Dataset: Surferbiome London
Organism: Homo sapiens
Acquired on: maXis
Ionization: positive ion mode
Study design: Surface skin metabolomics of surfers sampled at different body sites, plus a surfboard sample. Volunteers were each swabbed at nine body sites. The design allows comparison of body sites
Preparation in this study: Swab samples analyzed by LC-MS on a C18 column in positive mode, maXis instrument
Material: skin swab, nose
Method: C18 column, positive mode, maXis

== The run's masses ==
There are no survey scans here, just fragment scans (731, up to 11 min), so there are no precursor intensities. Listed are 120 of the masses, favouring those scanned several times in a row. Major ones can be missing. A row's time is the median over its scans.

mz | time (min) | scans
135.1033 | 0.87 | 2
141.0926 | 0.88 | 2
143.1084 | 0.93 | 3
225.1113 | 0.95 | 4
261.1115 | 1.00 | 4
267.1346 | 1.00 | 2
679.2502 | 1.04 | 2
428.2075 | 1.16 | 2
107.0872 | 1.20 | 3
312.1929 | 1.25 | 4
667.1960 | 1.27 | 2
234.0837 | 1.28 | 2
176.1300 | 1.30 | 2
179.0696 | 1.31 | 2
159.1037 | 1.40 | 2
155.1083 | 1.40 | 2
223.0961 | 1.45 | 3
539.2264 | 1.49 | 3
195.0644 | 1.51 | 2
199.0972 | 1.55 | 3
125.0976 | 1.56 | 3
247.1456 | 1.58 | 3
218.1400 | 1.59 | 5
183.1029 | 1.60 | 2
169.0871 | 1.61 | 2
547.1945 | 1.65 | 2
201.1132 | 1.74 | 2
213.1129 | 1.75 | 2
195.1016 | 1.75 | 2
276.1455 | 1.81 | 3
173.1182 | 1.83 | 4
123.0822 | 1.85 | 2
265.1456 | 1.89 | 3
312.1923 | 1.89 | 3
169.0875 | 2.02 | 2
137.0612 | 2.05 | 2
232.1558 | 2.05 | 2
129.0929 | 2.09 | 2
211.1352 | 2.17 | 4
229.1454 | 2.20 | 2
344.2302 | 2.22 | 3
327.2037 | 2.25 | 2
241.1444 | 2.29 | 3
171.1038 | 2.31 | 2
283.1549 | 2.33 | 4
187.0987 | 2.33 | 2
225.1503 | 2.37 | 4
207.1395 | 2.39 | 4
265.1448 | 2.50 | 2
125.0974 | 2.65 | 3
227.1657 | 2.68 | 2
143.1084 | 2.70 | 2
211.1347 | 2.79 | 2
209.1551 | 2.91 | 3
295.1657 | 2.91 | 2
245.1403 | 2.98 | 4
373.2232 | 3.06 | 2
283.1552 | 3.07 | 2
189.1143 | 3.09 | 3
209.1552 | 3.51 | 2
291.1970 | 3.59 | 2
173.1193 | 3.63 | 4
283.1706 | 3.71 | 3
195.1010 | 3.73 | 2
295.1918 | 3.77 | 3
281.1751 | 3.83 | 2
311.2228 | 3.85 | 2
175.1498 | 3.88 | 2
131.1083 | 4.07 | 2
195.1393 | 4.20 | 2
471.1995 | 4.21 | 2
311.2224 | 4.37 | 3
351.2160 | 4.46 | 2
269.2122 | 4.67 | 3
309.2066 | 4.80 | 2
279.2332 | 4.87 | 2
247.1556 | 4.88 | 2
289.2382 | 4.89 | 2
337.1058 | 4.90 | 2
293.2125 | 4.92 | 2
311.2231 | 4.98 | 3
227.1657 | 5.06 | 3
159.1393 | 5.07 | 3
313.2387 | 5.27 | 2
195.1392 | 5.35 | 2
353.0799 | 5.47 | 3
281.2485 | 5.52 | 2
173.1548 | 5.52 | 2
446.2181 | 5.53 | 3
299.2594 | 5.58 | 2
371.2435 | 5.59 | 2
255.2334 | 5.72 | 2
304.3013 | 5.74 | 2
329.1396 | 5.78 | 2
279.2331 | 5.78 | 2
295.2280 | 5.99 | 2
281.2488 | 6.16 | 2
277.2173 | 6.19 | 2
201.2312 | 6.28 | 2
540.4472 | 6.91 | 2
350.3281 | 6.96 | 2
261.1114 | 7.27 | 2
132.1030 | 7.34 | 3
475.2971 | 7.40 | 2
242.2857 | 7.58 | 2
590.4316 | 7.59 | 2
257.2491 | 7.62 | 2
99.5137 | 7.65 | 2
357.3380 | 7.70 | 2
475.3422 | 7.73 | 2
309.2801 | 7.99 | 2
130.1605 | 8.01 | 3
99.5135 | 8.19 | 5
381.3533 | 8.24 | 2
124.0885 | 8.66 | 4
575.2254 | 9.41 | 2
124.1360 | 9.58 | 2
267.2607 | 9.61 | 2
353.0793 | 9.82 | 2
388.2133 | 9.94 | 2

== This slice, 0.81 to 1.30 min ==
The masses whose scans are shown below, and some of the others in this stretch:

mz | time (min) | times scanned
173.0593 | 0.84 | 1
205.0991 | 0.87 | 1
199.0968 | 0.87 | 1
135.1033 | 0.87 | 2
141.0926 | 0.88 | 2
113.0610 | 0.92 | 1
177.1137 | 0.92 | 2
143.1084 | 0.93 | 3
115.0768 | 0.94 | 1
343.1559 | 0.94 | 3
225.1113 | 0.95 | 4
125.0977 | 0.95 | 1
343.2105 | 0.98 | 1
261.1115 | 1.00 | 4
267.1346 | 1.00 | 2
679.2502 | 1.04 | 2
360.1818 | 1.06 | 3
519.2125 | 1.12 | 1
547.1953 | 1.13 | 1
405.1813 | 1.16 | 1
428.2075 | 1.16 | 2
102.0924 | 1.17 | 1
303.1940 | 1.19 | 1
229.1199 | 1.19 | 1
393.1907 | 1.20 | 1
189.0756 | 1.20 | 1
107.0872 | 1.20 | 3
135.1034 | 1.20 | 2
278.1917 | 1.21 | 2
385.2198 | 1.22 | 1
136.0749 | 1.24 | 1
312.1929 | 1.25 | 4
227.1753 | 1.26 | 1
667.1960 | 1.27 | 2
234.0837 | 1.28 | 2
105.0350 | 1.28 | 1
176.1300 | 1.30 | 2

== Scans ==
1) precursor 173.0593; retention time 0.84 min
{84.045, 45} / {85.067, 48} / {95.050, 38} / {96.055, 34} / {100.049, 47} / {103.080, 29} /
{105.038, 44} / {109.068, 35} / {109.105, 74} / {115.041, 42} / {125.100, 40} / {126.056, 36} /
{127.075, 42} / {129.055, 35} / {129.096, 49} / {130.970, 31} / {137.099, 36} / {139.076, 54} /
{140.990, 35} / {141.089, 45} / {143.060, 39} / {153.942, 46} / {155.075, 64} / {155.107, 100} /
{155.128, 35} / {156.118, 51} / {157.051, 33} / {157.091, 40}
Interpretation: Fragments with one fitting formula: 143.060 C9H7N2+, 96.055 C4H6N3+. No formula scored well. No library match.

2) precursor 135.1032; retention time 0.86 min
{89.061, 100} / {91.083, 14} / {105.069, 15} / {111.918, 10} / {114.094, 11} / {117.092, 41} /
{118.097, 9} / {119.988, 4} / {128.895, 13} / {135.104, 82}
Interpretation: Neutral losses: H2O to 117.092, C2H6O to 89.061. Fragments with one fitting formula: 105.069 C8H9+. No formula scored well. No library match.

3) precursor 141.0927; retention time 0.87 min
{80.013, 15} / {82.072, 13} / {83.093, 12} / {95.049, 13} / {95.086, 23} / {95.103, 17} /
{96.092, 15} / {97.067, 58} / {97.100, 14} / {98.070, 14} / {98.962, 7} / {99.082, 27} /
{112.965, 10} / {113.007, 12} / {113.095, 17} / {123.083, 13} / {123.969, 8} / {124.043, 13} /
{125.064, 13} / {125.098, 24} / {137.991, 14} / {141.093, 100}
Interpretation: Neutral losses: C2H2O to 99.082, CH2O2 to 95.086. Fragments with one fitting formula: 95.086 C7H11+. No formula scored well. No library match.

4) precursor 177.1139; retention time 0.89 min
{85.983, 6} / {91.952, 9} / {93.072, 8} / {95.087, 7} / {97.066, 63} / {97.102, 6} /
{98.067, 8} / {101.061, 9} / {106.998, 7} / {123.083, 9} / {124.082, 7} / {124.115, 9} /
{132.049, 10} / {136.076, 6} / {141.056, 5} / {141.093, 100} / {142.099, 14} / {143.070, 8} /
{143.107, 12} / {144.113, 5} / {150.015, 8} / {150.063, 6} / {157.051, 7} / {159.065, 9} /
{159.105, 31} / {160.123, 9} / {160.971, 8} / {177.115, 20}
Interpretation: Neutral losses: 2 H2O to 141.093. Fragments with one fitting formula: 143.107 C8H15O2+. No formula scored well. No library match.

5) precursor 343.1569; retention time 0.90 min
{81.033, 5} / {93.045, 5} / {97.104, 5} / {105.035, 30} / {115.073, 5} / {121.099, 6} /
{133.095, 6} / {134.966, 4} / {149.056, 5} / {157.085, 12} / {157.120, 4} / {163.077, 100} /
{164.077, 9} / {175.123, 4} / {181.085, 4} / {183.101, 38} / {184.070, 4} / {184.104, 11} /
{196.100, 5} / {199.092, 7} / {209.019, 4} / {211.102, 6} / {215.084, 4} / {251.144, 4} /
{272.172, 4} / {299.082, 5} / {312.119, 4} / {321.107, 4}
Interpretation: Ion formula C20H23O5+; adduct and structure open. This scan alone may not settle the call. Much of the strong signal is not assigned to this ion.

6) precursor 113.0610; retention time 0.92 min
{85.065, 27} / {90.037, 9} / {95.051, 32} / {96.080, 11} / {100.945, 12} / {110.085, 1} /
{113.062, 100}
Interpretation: Neutral losses: H2O to 95.051, CO to 85.065. Fragments with one fitting formula: 85.065 C5H9O+. No formula scored well. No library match.

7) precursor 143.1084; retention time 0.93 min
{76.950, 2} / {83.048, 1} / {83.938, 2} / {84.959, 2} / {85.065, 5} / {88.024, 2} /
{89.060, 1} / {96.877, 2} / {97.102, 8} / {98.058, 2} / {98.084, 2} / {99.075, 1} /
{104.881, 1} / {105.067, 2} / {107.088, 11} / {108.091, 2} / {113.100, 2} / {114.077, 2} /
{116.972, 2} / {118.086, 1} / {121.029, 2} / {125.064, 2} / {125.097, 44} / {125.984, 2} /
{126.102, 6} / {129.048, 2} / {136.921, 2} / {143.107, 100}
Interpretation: Neutral losses: H2O to 125.097, 2 H2O to 107.088, CH2O2 to 97.102. Fragments with one fitting formula: 85.065 C5H9O+. No formula scored well. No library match.

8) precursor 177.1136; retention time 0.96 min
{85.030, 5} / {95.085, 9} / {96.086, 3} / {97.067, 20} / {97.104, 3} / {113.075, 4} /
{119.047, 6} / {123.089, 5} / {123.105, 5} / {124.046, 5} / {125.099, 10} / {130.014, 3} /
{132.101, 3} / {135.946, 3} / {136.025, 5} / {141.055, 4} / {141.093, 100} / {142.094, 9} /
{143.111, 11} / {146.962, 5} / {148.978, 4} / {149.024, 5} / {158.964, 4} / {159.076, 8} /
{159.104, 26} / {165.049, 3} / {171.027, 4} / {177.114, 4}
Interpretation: Ion formula C8H17O4+; adduct and structure open. This scan alone may not settle the call.

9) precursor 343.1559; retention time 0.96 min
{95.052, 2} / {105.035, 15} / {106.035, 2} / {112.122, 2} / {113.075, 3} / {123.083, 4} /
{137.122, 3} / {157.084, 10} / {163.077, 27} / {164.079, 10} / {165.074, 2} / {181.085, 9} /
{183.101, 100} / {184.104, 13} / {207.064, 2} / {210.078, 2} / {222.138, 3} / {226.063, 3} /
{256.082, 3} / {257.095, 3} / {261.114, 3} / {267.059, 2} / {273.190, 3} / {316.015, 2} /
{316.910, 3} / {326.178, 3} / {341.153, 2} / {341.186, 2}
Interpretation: [M+H]+ of C20H22O5; a weak lead is Di(propylene glycol) dibenzoate, CC(COCC(C)OC(=O)c1ccccc1)OC(=O)c1ccccc1 or something close to it.
Ranked candidates for C20H22O5 [M+H]+:
  Di(propylene glycol) dibenzoate, CC(COCC(C)OC(=O)c1ccccc1)OC(=O)c1ccccc1 (0.29)
  2-(2-benzoyloxypropoxy)propyl benzoate, CC(COC(=O)c1ccccc1)OCC(C)OC(=O)c1ccccc1 (0.20)
  3-(3-benzoyloxypropoxy)propyl benzoate, O=C(OCCCOCCCOC(=O)c1ccccc1)c1ccccc1 (0.10)
  3-(2-benzoyloxypropoxy)propyl benzoate, CC(COCCCOC(=O)c1ccccc1)OC(=O)c1ccccc1 (0.04)
  something else (0.37)
Peak assignments:
  183.101 C10H15O3+
  181.085 C10H13O3+

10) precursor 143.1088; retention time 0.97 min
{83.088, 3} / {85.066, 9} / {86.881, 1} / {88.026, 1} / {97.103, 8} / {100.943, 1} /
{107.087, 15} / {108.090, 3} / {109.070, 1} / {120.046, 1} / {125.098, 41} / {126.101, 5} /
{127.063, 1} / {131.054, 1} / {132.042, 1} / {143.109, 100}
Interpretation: Neutral losses: H2O to 125.098, 2 H2O to 107.087, CH2O2 to 97.103. No formula scored well. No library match.

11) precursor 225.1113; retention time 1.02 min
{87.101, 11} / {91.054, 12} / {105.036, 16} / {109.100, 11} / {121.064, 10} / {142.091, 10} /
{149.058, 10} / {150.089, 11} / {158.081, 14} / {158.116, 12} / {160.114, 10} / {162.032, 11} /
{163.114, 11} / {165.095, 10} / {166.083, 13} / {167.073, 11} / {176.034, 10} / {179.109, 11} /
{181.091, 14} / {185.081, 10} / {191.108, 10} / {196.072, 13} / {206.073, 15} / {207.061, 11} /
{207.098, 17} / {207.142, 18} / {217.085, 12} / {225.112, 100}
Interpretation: Best ion formula, uncertain: C12H17O4+. This spectrum alone may not be enough to confirm it.

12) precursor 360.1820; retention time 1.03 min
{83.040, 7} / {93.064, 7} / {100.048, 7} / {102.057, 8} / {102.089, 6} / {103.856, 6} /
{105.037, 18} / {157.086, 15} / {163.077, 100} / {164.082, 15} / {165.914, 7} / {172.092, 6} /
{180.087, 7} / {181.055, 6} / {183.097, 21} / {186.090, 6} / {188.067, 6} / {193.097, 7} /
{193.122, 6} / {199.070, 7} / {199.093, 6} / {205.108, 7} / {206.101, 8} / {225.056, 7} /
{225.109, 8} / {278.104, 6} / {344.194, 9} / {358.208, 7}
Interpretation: Best ion formula, uncertain: C20H26NO5+. Much of the strong signal is not assigned to this ion.

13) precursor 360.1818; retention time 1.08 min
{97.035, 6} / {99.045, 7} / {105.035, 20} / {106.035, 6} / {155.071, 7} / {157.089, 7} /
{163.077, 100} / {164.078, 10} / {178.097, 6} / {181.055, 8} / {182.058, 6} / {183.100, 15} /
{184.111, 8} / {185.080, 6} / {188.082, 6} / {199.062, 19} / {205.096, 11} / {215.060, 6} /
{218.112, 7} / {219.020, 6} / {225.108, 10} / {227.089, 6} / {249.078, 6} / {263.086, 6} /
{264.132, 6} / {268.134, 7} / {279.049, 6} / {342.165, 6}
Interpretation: Ion formula C20H26NO5+; adduct and structure open. Much of the strong signal is not assigned to this ion.

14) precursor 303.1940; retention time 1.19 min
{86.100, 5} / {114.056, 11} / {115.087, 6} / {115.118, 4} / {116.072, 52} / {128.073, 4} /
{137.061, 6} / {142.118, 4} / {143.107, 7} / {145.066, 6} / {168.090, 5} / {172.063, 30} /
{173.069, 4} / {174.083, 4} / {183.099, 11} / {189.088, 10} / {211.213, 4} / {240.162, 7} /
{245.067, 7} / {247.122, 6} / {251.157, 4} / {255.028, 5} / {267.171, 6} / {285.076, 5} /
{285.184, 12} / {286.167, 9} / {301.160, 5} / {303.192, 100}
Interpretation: Best ion formula, uncertain: C19H27O3+. This spectrum alone may not be enough to confirm it. Much of the strong signal is not assigned to this ion.

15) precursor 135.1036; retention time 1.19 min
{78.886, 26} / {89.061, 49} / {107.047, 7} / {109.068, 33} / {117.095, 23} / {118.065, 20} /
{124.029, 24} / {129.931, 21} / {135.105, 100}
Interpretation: Neutral losses: C2H6O to 89.061. No formula scored well. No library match.

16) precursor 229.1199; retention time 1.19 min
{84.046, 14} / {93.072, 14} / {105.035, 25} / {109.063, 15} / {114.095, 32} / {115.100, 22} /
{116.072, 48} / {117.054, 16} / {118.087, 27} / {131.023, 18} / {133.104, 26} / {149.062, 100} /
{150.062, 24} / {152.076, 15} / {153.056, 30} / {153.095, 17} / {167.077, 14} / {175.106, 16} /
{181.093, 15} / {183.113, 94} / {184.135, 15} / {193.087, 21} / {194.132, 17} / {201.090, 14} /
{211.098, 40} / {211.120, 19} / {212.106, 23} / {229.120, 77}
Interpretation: Neutral losses: CH2O2 to 183.113. No formula scored well. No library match.

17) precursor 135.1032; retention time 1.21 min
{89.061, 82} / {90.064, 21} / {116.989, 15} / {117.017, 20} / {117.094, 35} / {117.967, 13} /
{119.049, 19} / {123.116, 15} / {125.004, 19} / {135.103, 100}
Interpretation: Neutral losses: C2H6O to 89.061. No formula scored well. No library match.

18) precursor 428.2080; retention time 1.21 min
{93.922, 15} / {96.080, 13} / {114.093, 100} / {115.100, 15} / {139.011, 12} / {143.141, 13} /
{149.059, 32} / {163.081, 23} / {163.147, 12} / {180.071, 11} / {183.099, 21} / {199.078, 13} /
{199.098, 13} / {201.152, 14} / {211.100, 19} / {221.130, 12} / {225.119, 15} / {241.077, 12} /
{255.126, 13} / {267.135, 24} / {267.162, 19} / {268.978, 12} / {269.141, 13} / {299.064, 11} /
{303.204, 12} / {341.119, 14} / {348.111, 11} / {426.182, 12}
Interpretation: Best ion formula, uncertain: C24H30NO6+. This scan alone may not settle the call. Much of the strong signal is not assigned to this ion.

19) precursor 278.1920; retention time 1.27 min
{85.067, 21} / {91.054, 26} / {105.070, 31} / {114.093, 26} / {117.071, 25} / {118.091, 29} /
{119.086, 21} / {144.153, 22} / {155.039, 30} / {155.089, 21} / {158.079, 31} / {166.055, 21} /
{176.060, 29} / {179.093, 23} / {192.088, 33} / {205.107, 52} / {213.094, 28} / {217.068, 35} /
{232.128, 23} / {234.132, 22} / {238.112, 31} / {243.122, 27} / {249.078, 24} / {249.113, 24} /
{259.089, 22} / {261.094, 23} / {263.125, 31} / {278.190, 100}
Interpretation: Best ion formula, uncertain: C20H24N+. This scan alone may not settle the call. Much of the strong signal is not assigned to this ion.

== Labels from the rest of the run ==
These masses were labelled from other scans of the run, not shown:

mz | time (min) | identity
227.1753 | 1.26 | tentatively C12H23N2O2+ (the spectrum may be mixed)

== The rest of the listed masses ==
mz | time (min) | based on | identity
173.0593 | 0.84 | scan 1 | unassigned
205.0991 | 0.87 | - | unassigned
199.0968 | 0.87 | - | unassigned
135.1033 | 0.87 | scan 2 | unassigned
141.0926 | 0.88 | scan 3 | unassigned
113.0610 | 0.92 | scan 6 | unassigned
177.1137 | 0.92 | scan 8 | probably C8H17O4+
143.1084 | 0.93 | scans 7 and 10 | unassigned
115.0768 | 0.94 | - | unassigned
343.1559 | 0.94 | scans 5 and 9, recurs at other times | tentatively Di(propylene glycol) dibenzoate or an isomer, C20H22O5 [M+H]+, usually a lab contaminant (perhaps background, or a peak's tail)
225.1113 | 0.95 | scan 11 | tentatively C12H17O4+
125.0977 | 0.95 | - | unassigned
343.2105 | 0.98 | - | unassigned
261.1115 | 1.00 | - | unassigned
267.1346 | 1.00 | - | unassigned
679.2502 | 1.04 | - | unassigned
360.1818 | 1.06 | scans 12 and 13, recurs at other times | tentatively C20H26NO5+ (the spectrum may be mixed) (perhaps background, or a peak's tail)
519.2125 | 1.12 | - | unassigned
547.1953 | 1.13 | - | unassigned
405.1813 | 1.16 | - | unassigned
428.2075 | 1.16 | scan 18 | tentatively C24H30NO6+ (the spectrum may be mixed)
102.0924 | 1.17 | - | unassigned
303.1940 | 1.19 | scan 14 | tentatively C19H27O3+ (the spectrum may be mixed)
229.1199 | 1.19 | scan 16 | unassigned
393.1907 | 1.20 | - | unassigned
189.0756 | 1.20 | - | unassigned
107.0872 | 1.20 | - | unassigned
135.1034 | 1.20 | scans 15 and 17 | unassigned
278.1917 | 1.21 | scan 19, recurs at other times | tentatively C20H24N+ (the spectrum may be mixed) (perhaps background, or a peak's tail)
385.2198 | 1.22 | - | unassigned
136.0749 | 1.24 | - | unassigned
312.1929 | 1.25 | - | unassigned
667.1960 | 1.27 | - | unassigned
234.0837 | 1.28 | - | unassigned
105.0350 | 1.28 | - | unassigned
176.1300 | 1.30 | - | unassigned